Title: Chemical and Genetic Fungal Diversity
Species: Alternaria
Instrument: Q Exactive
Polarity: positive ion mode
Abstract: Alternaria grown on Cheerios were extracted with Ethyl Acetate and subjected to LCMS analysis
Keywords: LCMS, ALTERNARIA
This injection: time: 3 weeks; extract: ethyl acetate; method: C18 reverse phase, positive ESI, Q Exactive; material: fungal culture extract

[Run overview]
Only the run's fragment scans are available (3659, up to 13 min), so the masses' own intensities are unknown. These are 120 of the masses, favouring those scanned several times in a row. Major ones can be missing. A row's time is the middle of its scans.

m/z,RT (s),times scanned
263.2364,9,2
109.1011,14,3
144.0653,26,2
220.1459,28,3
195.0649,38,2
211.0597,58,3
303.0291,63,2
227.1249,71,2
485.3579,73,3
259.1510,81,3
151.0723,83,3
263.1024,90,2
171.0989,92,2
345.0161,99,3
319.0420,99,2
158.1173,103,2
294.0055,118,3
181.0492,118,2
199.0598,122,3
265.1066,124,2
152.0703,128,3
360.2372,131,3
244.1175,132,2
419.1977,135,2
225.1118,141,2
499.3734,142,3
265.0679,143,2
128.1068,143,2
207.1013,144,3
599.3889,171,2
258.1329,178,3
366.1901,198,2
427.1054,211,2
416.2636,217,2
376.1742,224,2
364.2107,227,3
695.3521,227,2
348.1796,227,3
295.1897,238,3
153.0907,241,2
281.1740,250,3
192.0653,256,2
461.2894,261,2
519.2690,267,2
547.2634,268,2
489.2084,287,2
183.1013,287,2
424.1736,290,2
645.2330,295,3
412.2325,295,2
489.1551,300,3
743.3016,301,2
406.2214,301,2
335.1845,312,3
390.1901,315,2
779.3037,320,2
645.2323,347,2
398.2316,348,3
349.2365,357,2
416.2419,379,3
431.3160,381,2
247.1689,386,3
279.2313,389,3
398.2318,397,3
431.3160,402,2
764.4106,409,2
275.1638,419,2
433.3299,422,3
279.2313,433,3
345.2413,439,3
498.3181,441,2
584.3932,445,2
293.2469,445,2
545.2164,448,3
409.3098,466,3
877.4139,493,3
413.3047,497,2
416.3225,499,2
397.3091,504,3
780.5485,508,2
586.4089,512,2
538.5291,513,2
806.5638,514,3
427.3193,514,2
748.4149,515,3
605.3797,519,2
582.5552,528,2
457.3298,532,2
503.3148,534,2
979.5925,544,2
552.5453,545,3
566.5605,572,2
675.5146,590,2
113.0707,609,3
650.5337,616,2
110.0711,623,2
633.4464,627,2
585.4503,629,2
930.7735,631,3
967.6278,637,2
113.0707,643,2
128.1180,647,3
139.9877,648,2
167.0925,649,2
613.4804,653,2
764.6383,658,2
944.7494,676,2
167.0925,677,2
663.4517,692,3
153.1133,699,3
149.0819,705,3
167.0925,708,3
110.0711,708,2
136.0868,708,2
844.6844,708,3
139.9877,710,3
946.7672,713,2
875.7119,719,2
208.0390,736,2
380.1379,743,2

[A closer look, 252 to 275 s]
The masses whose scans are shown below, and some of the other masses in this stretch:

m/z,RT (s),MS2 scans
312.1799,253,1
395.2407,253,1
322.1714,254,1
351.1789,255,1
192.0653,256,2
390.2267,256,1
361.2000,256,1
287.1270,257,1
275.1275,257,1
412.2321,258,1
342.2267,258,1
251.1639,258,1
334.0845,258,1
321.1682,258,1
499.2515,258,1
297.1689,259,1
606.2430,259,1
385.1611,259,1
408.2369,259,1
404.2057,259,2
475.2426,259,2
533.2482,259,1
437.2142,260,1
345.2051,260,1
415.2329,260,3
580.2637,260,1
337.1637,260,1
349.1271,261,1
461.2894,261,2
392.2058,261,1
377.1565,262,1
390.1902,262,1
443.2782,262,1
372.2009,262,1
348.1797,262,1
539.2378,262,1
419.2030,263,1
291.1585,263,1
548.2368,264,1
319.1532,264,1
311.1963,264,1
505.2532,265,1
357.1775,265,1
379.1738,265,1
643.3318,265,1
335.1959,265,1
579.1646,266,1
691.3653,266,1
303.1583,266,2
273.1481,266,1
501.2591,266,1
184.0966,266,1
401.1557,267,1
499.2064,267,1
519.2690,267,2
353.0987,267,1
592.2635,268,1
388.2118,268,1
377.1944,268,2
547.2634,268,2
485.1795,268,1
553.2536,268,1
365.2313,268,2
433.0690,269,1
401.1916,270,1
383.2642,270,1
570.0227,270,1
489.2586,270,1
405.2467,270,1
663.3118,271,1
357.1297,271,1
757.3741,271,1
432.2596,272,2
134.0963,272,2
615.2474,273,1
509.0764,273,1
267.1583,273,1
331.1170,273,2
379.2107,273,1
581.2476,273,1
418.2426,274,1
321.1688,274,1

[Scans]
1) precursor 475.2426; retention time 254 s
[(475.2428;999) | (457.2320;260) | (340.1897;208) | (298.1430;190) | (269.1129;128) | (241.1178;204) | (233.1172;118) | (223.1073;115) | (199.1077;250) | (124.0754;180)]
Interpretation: Ion formula probably C25H35N2O7+.
Fragment ions: 475.2428: C25H35N2O7+ precursor; 457.2320: C25H33N2O6+ (H2O lost); 340.1897: C21H26NO3+; 298.1430: C18H20NO3+; 269.1129: C12H17N2O5+; 241.1178: C11H17N2O4+; 233.1172: C14H17O3+; 223.1073: C11H15N2O3+; 199.1077: C9H15N2O3+; 124.0754: C7H10NO+

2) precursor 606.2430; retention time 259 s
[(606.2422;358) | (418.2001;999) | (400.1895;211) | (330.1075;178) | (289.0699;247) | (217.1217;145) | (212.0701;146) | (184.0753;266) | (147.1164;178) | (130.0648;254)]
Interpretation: Fragments with one fitting formula: 147.1164 C11H15+, 130.0648 C9H8N+. Formula candidates: C32H36N3O9+, score 0.16.

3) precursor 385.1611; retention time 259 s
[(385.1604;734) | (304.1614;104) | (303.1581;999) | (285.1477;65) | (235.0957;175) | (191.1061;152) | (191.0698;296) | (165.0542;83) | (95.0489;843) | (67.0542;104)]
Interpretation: Ion C20H26NaO6+, likely [M+Na]+ of C20H26O6; structure open.
Fragment ions: 385.1604: C20H26NaO6+ precursor; 303.1581: C18H23O4+ (C2H3NaO2 lost); 285.1477: C18H21O3+; 235.0957: C13H15O4+; 191.1061: C12H15O2+; 191.0698: C11H11O3+; 165.0542: C9H9O3+; 95.0489: C6H7O+; 67.0542: C5H7+

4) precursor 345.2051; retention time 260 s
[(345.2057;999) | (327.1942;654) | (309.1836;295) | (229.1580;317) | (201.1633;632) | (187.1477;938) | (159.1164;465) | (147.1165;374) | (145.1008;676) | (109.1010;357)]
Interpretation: The ion is C21H29O4+.
Fragment ions: 345.2057: C21H29O4+ precursor; 327.1942: C21H27O3+ (H2O lost); 309.1836: C21H25O2+ (2 H2O lost); 229.1580: C16H21O+; 201.1633: C15H21+; 187.1477: C14H19+; 159.1164: C12H15+; 147.1165: C11H15+; 145.1008: C11H13+; 109.1010: C8H13+

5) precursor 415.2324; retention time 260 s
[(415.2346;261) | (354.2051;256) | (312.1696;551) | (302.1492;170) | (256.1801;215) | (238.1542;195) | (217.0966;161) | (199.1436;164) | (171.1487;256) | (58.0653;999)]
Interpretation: [M+H]+ of C22H30N4O4. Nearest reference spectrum Tentoxin, CC(C)CC1NC(=O)C(C)N(C)C(=O)CNC(=O)C(=Cc2ccccc2)N(C)C1=O; the fit is partial, so an isomer is as likely. (Carboxylic acids and derivatives).
Fragment ions: 415.2346: C22H31N4O4+ precursor; 312.1696: C18H22N3O2+; 302.1492: C16H20N3O3+; 256.1801: C16H22N3+; 238.1542: C12H20N3O2+; 217.0966: C12H13N2O2+; 199.1436: C10H19N2O2+; 171.1487: C9H19N2O+; 58.0653: C3H8N+

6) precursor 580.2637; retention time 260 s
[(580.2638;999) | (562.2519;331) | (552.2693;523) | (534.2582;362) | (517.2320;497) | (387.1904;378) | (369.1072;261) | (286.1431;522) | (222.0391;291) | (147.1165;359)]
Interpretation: Ion C31H38N3O8+, likely [M+H]+ of C31H37N3O8; structure open.
Fragment ions: 580.2638: C31H38N3O8+ precursor; 562.2519: C31H36N3O7+ (H2O lost); 552.2693: C30H38N3O7+ (CO lost); 534.2582: C30H36N3O6+ (CH2O2 lost); 517.2320: C30H33N2O6+ (CH5NO2 lost); 387.1904: C21H27N2O5+; 369.1072: C19H17N2O6+; 286.1431: C17H20NO3+; 222.0391: C10H8NO5+; 147.1165: C11H15+

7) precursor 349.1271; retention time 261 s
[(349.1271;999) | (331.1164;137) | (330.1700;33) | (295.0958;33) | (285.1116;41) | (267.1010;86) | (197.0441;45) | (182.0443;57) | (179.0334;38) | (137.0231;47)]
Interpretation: Ion C18H21O7+, likely [M+H]+ of C18H20O7; structure open.
Fragment ions: 349.1271: C18H21O7+ precursor; 331.1164: C18H19O6+ (H2O lost); 295.0958: C18H15O4+ (3 H2O lost); 285.1116: C17H17O4+ (CH2O2 + H2O lost); 267.1010: C17H15O3+; 197.0441: C9H9O5+; 179.0334: C9H7O4+; 137.0231: C7H5O3+

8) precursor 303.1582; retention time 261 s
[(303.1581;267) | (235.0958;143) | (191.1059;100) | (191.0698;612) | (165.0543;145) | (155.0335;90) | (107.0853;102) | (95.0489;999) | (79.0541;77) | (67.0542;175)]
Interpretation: The ion is C18H23O4+.
Fragment ions: 303.1581: C18H23O4+ precursor; 235.0958: C13H15O4+ (C5H8 lost); 191.1059: C12H15O2+; 191.0698: C11H11O3+; 165.0543: C9H9O3+; 155.0335: C7H7O4+; 107.0853: C8H11+; 95.0489: C6H7O+; 79.0541: C6H7+; 67.0542: C5H7+

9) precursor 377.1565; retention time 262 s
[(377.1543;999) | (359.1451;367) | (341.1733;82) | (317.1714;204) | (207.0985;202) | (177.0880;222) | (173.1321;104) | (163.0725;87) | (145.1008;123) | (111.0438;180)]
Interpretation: Ion C18H26NaO7+, likely [M+Na]+ of C18H26O7; structure open.
Fragment ions: 377.1543: C18H26NaO7+ precursor; 359.1451: C18H24NaO6+ (H2O lost); 207.0985: C10H16NaO3+; 177.0880: C9H14NaO2+; 173.1321: C13H17+; 163.0725: C8H12NaO2+; 145.1008: C11H13+; 111.0438: C6H7O2+

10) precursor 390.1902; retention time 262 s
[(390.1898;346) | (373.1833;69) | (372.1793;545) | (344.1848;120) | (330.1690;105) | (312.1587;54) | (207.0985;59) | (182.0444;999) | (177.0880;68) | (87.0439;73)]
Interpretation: Ion C21H28NO6+, likely [M+H]+ of C21H27NO6; structure open.
Fragment ions: 390.1898: C21H28NO6+ precursor; 372.1793: C21H26NO5+ (H2O lost); 344.1848: C20H26NO4+ (CH2O2 lost); 330.1690: C19H24NO4+ (C2H4O2 lost); 312.1587: C19H22NO3+ (C2H6O3 lost); 182.0444: C8H8NO4+; 87.0439: C4H7O2+

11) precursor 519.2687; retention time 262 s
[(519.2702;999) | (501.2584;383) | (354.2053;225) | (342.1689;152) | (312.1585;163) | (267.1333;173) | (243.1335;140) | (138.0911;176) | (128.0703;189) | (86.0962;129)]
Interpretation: Ion C27H39N2O8+, likely [M+H]+ of C27H38N2O8; structure open.
Fragment ions: 519.2702: C27H39N2O8+ precursor; 501.2584: C27H37N2O7+ (H2O lost); 354.2053: C22H28NO3+; 342.1689: C20H24NO4+; 312.1585: C19H22NO3+; 267.1333: C13H19N2O4+; 243.1335: C11H19N2O4+; 138.0911: C8H12NO+; 128.0703: C6H10NO2+; 86.0962: C5H12N+

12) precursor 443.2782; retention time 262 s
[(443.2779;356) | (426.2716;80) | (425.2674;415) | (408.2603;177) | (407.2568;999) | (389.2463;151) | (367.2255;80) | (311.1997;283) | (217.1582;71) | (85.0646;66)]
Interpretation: The ion is C27H39O5+.
Fragment ions: 443.2779: C27H39O5+ precursor; 425.2674: C27H37O4+ (H2O lost); 407.2568: C27H35O3+ (2 H2O lost); 389.2463: C27H33O2+ (3 H2O lost); 367.2255: C24H31O3+ (C3H8O2 lost); 311.1997: C21H27O2+; 217.1582: C15H21O+; 85.0646: C5H9O+

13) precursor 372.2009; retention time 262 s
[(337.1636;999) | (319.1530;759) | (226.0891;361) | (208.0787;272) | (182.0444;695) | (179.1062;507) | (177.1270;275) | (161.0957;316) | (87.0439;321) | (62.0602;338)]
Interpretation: Appears at about the same time as scan 9, and together they fit one molecule, C18H26O7, as [M+Na]+ there and [M+NH4]+ here. That would make the ion C18H30NO7+.
Fragment ions: 337.1636: C18H25O6+ (H2O + NH3 lost); 319.1530: C18H23O5+ (2 H2O + NH3 lost); 182.0444: C8H8NO4+; 179.1062: C11H15O2+; 177.1270: C12H17O+; 161.0957: C11H13O+; 87.0439: C4H7O2+

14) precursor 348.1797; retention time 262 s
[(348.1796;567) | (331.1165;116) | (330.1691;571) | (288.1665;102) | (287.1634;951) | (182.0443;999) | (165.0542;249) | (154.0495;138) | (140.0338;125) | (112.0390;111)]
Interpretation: The ion is C19H26NO5+.
Fragment ions: 348.1796: C19H26NO5+ precursor; 330.1691: C19H24NO4+ (H2O lost); 287.1634: C18H23O3+ (CH3NO2 lost); 182.0443: C8H8NO4+; 165.0542: C9H9O3+; 154.0495: C7H8NO3+; 140.0338: C6H6NO3+; 112.0390: C5H6NO2+

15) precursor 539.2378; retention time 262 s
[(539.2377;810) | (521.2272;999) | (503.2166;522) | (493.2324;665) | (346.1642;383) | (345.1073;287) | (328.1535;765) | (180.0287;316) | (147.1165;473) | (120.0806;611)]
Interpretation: Ion C29H35N2O8+, likely [M+H]+ of C29H34N2O8; structure open.
Fragment ions: 539.2377: C29H35N2O8+ precursor; 521.2272: C29H33N2O7+ (H2O lost); 503.2166: C29H31N2O6+ (2 H2O lost); 493.2324: C28H33N2O6+ (CH2O2 lost); 346.1642: C19H24NO5+; 345.1073: C17H17N2O6+; 328.1535: C19H22NO4+; 180.0287: C8H6NO4+; 147.1165: C11H15+; 120.0806: C8H10N+

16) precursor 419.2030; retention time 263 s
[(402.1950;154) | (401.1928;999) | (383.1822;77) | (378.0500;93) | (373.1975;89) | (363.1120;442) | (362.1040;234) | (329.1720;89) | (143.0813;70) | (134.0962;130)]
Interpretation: Ion C21H32NaO7+, likely [M+Na]+ of C21H32O7; structure open.
Fragment ions: 401.1928: C21H30NaO6+ (H2O lost); 373.1975: C20H30NaO5+ (CH2O2 lost); 329.1720: C18H26NaO4+ (C3H6O3 lost)

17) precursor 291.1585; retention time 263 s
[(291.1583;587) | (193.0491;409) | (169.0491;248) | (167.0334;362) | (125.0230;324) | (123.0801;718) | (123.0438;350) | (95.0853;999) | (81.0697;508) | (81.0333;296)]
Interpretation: The ion is C17H23O4+.
Fragment ions: 291.1583: C17H23O4+ precursor; 193.0491: C10H9O4+ (C7H14 lost); 169.0491: C8H9O4+; 167.0334: C8H7O4+; 125.0230: C6H5O3+; 123.0801: C8H11O+; 123.0438: C7H7O2+; 95.0853: C7H11+; 81.0697: C6H9+; 81.0333: C5H5O+

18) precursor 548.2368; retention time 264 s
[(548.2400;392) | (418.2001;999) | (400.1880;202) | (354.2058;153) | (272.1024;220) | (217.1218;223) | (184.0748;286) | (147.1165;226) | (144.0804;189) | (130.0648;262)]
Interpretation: Fragments with one fitting formula: 147.1165 C11H15+, 144.0804 C10H10N+, 130.0648 C9H8N+.

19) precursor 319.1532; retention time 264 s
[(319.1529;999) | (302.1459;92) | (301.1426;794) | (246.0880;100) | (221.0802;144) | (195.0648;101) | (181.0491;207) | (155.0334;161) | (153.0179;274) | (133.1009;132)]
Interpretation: The ion is C18H23O5+.
Fragment ions: 319.1529: C18H23O5+ precursor; 301.1426: C18H21O4+ (H2O lost); 246.0880: C14H14O4+•; 221.0802: C12H13O4+ (C6H10O lost); 195.0648: C10H11O4+; 181.0491: C9H9O4+; 155.0334: C7H7O4+; 153.0179: C7H5O4+

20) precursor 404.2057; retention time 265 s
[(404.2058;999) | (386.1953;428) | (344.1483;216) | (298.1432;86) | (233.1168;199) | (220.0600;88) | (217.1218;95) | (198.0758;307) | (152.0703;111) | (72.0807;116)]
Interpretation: Ion C22H30NO6+, likely [M+H]+ of C22H29NO6; structure open.
Fragment ions: 404.2058: C22H30NO6+ precursor; 386.1953: C22H28NO5+ (H2O lost); 344.1483: C19H22NO5+ (C3H8O lost); 298.1432: C18H20NO3+; 233.1168: C14H17O3+; 220.0600: C11H10NO4+; 217.1218: C14H17O2+; 198.0758: C9H12NO4+; 152.0703: C8H10NO2+; 72.0807: C4H10N+

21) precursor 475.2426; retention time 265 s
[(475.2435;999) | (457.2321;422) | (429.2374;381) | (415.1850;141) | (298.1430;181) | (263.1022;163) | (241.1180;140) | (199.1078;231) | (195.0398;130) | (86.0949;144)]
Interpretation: Ion C25H35N2O7+, likely [M+H]+ of C25H34N2O7; structure open.
Fragment ions: 475.2435: C25H35N2O7+ precursor; 457.2321: C25H33N2O6+ (H2O lost); 429.2374: C24H33N2O5+ (CH2O2 lost); 415.1850: C22H27N2O6+ (C3H8O lost); 298.1430: C18H20NO3+; 263.1022: C13H15N2O4+; 241.1180: C11H17N2O4+; 199.1078: C9H15N2O3+; 195.0398: C8H7N2O4+

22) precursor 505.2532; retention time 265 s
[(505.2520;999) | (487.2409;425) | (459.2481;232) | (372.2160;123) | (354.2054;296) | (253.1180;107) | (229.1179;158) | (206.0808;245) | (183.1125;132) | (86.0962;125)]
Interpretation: Ion C26H37N2O8+, likely [M+H]+ of C26H36N2O8; structure open.
Fragment ions: 505.2520: C26H37N2O8+ precursor; 459.2481: C25H35N2O6+ (CH2O2 lost); 372.2160: C22H30NO4+; 354.2054: C22H28NO3+; 253.1180: C12H17N2O4+; 229.1179: C10H17N2O4+; 206.0808: C11H12NO3+; 183.1125: C9H15N2O2+; 86.0962: C5H12N+

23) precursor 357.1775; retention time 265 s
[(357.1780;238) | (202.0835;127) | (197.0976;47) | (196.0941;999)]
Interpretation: Ion C18H26N2NaO4+, likely [M+Na]+ of C18H26N2O4; structure open. Class: Carboxylic acids and derivatives.
Possible structures for C18H26N2O4 [M+Na]+ (probability): Simplicilliumtide H, CCC(C)C(NC(C)=O)C(=O)N(C)C(Cc1ccccc1)C(=O)O 0.28; CC(=O)NC(CC(C)C)C(=O)N(C)C(Cc1ccccc1)C(=O)O (in silico) 0.10; CC(NC(=O)C(C)(C)C)C(=O)N(C)C(Cc1ccccc1)C(=O)O 0.06; something else 0.56
Fragment ions: 357.1780: C18H26N2NaO4+ precursor; 202.0835: C10H13NNaO2+; 196.0941: C8H15NNaO3+

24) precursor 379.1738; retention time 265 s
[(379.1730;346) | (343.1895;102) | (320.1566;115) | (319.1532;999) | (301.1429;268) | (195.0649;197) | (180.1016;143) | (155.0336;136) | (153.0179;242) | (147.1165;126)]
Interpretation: Ion C20H27O7+, likely [M+H]+ of C20H26O7; structure open.
Fragment ions: 379.1730: C20H27O7+ precursor; 319.1532: C18H23O5+ (C2H4O2 lost); 301.1429: C18H21O4+ (C2H6O3 lost); 195.0649: C10H11O4+; 155.0336: C7H7O4+; 153.0179: C7H5O4+; 147.1165: C11H15+

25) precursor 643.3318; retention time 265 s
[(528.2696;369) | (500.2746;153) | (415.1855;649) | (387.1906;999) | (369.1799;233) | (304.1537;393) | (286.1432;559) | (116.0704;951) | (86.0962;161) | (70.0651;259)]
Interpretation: Fragments with one fitting formula: 116.0704 C5H10NO2+, 86.0962 C5H12N+, 70.0651 C4H8N+. Formula candidates: C33H47N4O9+, score 0.45.

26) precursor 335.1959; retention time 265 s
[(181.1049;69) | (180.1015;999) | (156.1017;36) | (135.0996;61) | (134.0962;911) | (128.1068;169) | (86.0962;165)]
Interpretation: Appears at about the same time as scan 23, and together they fit one molecule, C18H26N2O4, as [M+Na]+ there and [M+H]+ here. The ion is then C18H27N2O4+.
Possible structures for C18H26N2O4 [M+H]+ (probability): Simplicilliumtide H, CCC(C)C(NC(C)=O)C(=O)N(C)C(Cc1ccccc1)C(=O)O 0.24; CC(=O)NC(CC(C)C)C(=O)N(C)C(Cc1ccccc1)C(=O)O (in silico) 0.06; something else 0.70
Fragment ions: 180.1015: C10H14NO2+; 134.0962: C9H12N+; 128.1068: C7H14NO+; 86.0962: C5H12N+

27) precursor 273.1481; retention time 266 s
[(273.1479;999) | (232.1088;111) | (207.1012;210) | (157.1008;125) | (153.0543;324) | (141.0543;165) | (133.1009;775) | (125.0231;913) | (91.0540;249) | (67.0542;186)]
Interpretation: The ion is C17H21O3+.
Fragment ions: 273.1479: C17H21O3+ precursor; 232.1088: C14H16O3+•; 207.1012: C12H15O3+ (C5H6 lost); 157.1008: C12H13+; 153.0543: C8H9O3+; 141.0543: C7H9O3+; 125.0231: C6H5O3+; 91.0540: C7H7+; 67.0542: C5H7+

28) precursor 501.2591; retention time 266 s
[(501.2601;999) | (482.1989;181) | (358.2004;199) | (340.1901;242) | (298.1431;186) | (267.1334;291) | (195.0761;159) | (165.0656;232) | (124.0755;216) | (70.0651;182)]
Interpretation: Formula candidates: C27H37N2O7+, score 0.57. If C27H37N2O7+: fragments: 358.2004 C21H28NO4+, 340.1901 C21H26NO3+, 298.1431 C18H20NO3+, 267.1334 C13H19N2O4+, 195.0761 C9H11N2O3+, 165.0656 C8H9N2O2+, 124.0755 C7H10NO+, 70.0651 C4H8N+.

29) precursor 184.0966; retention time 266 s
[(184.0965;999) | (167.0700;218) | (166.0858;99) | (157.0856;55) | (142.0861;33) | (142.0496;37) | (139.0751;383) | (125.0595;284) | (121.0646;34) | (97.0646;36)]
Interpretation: Ion C9H14NO3+, likely [M+H]+ of C9H13NO3; structure open.
Possible structures for C9H13NO3 [M+H]+ (probability): 3-Aipta, CC(=O)C1=C(O)C(C(C)C)NC1=O 0.15; something else 0.85
Fragment ions: 184.0965: C9H14NO3+ precursor; 167.0700: C9H11O3+ (NH3 lost); 166.0858: C9H12NO2+ (H2O lost); 157.0856: C8H13O3+ (HCN lost); 142.0861: C7H12NO2+ (C2H2O lost); 142.0496: C6H8NO3+ (C3H6 lost); 139.0751: C8H11O2+ (CH3NO lost); 125.0595: C7H9O2+ (C2H5NO lost); 121.0646: C8H9O+ (CH5NO2 lost); 97.0646: C6H9O+ (C3H5NO2 lost)

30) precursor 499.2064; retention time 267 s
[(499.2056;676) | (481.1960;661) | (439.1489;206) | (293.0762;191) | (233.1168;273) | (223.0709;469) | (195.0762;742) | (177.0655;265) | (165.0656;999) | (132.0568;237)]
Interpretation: The ion is C26H31N2O8+.
Fragment ions: 499.2056: C26H31N2O8+ precursor; 481.1960: C26H29N2O7+ (H2O lost); 439.1489: C23H23N2O7+ (C3H8O lost); 293.0762: C13H13N2O6+; 233.1168: C14H17O3+; 223.0709: C10H11N2O4+; 195.0762: C9H11N2O3+; 177.0655: C9H9N2O2+; 165.0656: C8H9N2O2+; 132.0568: C9H8O+•

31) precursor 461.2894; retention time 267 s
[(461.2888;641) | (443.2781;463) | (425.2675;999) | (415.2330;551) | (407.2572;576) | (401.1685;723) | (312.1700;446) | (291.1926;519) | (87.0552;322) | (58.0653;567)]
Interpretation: Ion C27H41O6+, likely [M+H]+ of C27H40O6; structure open.

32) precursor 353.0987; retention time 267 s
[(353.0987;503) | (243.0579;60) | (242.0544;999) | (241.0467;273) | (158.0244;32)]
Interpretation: Ion C18H18NaO6+, likely [M+Na]+ of C18H18O6; structure open.
Fragment ions: 353.0987: C18H18NaO6+ precursor; 242.0544: C12H11NaO4+•; 241.0467: C12H10NaO4+

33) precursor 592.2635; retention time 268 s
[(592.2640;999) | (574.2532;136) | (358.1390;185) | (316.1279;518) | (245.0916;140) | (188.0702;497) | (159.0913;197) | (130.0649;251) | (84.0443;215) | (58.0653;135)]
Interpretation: Ion C32H38N3O8+, likely [M+H]+ of C32H37N3O8; structure open.
Fragment ions: 592.2640: C32H38N3O8+ precursor; 574.2532: C32H36N3O7+ (H2O lost); 358.1390: C18H20N3O5+; 316.1279: C16H18N3O4+; 245.0916: C13H13N2O3+; 188.0702: C11H10NO2+; 159.0913: C10H11N2+; 130.0649: C9H8N+; 84.0443: C4H6NO+; 58.0653: C3H8N+

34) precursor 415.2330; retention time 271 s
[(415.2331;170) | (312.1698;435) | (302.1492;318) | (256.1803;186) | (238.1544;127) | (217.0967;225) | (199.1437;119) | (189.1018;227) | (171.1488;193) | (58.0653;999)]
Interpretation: [M+H]+, C22H30N4O4, O=C1NCC(=O)N(C)C(C)C(=O)NC(CC(C)C)C(=O)N(C)C1=Cc1ccccc1, Tentoxin [level 2] No standard was run, so an isomer is possible. Class: Organic acids and derivatives / Carboxylic acids and derivatives.
Fragment ions: 415.2331: C22H31N4O4+ precursor; 312.1698: C18H22N3O2+; 302.1492: C16H20N3O3+; 256.1803: C16H22N3+; 238.1544: C12H20N3O2+; 217.0967: C12H13N2O2+; 199.1437: C10H19N2O2+; 189.1018: C11H13N2O+; 171.1488: C9H19N2O+; 58.0653: C3H8N+

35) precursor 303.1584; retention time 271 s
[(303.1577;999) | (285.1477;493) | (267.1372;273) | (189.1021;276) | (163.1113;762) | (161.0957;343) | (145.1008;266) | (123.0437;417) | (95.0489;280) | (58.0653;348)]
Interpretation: The ion is C18H23O4+.
Fragment ions: 303.1577: C18H23O4+ precursor; 285.1477: C18H21O3+ (H2O lost); 267.1372: C18H19O2+ (2 H2O lost); 163.1113: C11H15O+; 161.0957: C11H13O+; 145.1008: C11H13+; 123.0437: C7H7O2+; 95.0489: C6H7O+

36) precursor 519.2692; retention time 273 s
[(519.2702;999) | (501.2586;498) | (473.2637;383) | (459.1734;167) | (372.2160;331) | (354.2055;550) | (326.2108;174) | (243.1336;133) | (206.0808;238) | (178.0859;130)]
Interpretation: Ion formula probably C27H39N2O8+.
Fragment ions: 519.2702: C27H39N2O8+ precursor; 501.2586: C27H37N2O7+ (H2O lost); 473.2637: C26H37N2O6+ (CH2O2 lost); 372.2160: C22H30NO4+; 354.2055: C22H28NO3+; 326.2108: C21H28NO2+; 243.1336: C11H19N2O4+; 206.0808: C11H12NO3+; 178.0859: C10H12NO2+

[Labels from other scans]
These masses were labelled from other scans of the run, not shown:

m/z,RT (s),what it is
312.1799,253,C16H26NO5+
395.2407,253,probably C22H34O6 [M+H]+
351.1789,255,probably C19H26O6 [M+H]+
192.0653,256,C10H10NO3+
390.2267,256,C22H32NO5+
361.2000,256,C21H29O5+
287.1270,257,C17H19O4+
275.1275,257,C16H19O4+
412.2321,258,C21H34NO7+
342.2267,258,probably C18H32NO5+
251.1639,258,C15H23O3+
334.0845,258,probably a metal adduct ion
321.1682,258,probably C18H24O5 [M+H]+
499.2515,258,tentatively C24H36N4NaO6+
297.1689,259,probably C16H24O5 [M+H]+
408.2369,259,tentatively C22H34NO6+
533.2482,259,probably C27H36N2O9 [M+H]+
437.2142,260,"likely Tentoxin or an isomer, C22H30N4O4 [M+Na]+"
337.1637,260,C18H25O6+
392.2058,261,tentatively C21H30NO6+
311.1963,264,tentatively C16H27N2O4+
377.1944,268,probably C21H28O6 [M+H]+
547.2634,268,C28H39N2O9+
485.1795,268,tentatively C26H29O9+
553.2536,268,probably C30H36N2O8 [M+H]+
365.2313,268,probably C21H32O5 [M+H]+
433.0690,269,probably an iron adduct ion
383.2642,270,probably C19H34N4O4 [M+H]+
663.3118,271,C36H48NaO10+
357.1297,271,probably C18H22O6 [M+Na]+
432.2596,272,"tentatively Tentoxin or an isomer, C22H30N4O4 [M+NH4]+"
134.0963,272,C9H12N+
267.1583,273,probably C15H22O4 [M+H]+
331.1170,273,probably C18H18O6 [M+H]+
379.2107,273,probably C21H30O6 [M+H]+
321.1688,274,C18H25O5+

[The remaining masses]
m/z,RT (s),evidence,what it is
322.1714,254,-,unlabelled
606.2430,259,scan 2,unlabelled
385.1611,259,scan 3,probably C20H26O6 [M+Na]+
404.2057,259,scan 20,probably C22H29NO6 [M+H]+
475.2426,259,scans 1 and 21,probably C25H34N2O7 [M+H]+
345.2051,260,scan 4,C21H29O4+
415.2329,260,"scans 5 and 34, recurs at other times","putatively Tentoxin or an isomer, C22H30N4O4 [M+H]+ (perhaps background, or a peak's tail)"
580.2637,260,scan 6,probably C31H37N3O8 [M+H]+
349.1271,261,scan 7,probably C18H20O7 [M+H]+
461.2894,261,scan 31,probably C27H40O6 [M+H]+
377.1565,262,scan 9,probably C18H26O7 [M+Na]+
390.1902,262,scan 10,probably C21H27NO6 [M+H]+
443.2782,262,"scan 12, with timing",probably [M+H-H2O]+ of the molecule that gives 461.2894 (C27H40O6)
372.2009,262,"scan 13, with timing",probably [M+NH4]+ of the molecule that gives 377.1565 (C18H26O7)
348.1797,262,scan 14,C19H26NO5+
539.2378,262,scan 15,probably C29H34N2O8 [M+H]+
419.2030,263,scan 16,probably C21H32O7 [M+Na]+
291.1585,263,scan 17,C17H23O4+
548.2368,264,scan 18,unlabelled
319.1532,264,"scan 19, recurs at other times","C18H23O5+ (perhaps background, or a peak's tail)"
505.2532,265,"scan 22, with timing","probably C26H36N2O8 [M+H]+, though it may just be [M+2Na-H]+ of the molecule that gives 461.2894 (C27H40O6)"
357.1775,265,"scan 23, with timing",probably [M+Na]+ of the molecule that gives 335.1959 (C18H26N2O4)
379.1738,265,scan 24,probably C20H26O7 [M+H]+
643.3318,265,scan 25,unlabelled
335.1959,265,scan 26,probably C18H26N2O4 [M+H]+
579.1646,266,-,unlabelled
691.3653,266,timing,probably [2M+Na]+ of the molecule that gives 335.1959 (C18H26N2O4)
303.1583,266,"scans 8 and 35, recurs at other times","C18H23O4+ (perhaps background, or a peak's tail)"
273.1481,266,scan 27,C17H21O3+
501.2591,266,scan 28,unlabelled
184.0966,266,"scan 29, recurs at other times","probably C9H13NO3 [M+H]+ (perhaps background, or a peak's tail)"
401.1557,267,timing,probably [M+Na]+ of the molecule that gives 379.1738 (C20H26O7)
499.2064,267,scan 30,C26H31N2O8+
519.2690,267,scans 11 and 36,probably C27H38N2O8 [M+H]+
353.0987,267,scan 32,probably C18H18O6 [M+Na]+
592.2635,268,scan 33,probably C32H37N3O8 [M+H]+
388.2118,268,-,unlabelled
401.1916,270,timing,probably [M+Na]+ of the molecule that gives 379.2107 (C21H30O6)
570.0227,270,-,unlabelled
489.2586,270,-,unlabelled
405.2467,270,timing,probably [M+Na]+ of the molecule that gives 383.2642 (C19H34N4O4)
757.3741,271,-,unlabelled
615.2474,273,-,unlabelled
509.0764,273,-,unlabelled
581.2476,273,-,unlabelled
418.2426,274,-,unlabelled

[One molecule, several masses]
- At 261 s, 2 masses probably come from one molecule, C27H40O6: 461.2894 [M+H]+ and 443.2782 [M+H-H2O]+.
- At 262 s, 2 masses probably come from one molecule, C18H26O7: 377.1565 [M+Na]+ and 372.2009 [M+NH4]+.
- At 265 s, 2 masses probably come from one molecule, C20H26O7: 379.1738 [M+H]+ and 401.1557 [M+Na]+.
- At 265 s, 3 masses probably come from one molecule, C18H26N2O4: 335.1959 [M+H]+, 357.1775 [M+Na]+ and 691.3653 [2M+Na]+.
- At 270 s, 2 masses probably come from one molecule, C19H34N4O4: 383.2642 [M+H]+ and 405.2467 [M+Na]+.
- At 273 s, 2 masses probably come from one molecule, C21H30O6: 379.2107 [M+H]+ and 401.1916 [M+Na]+.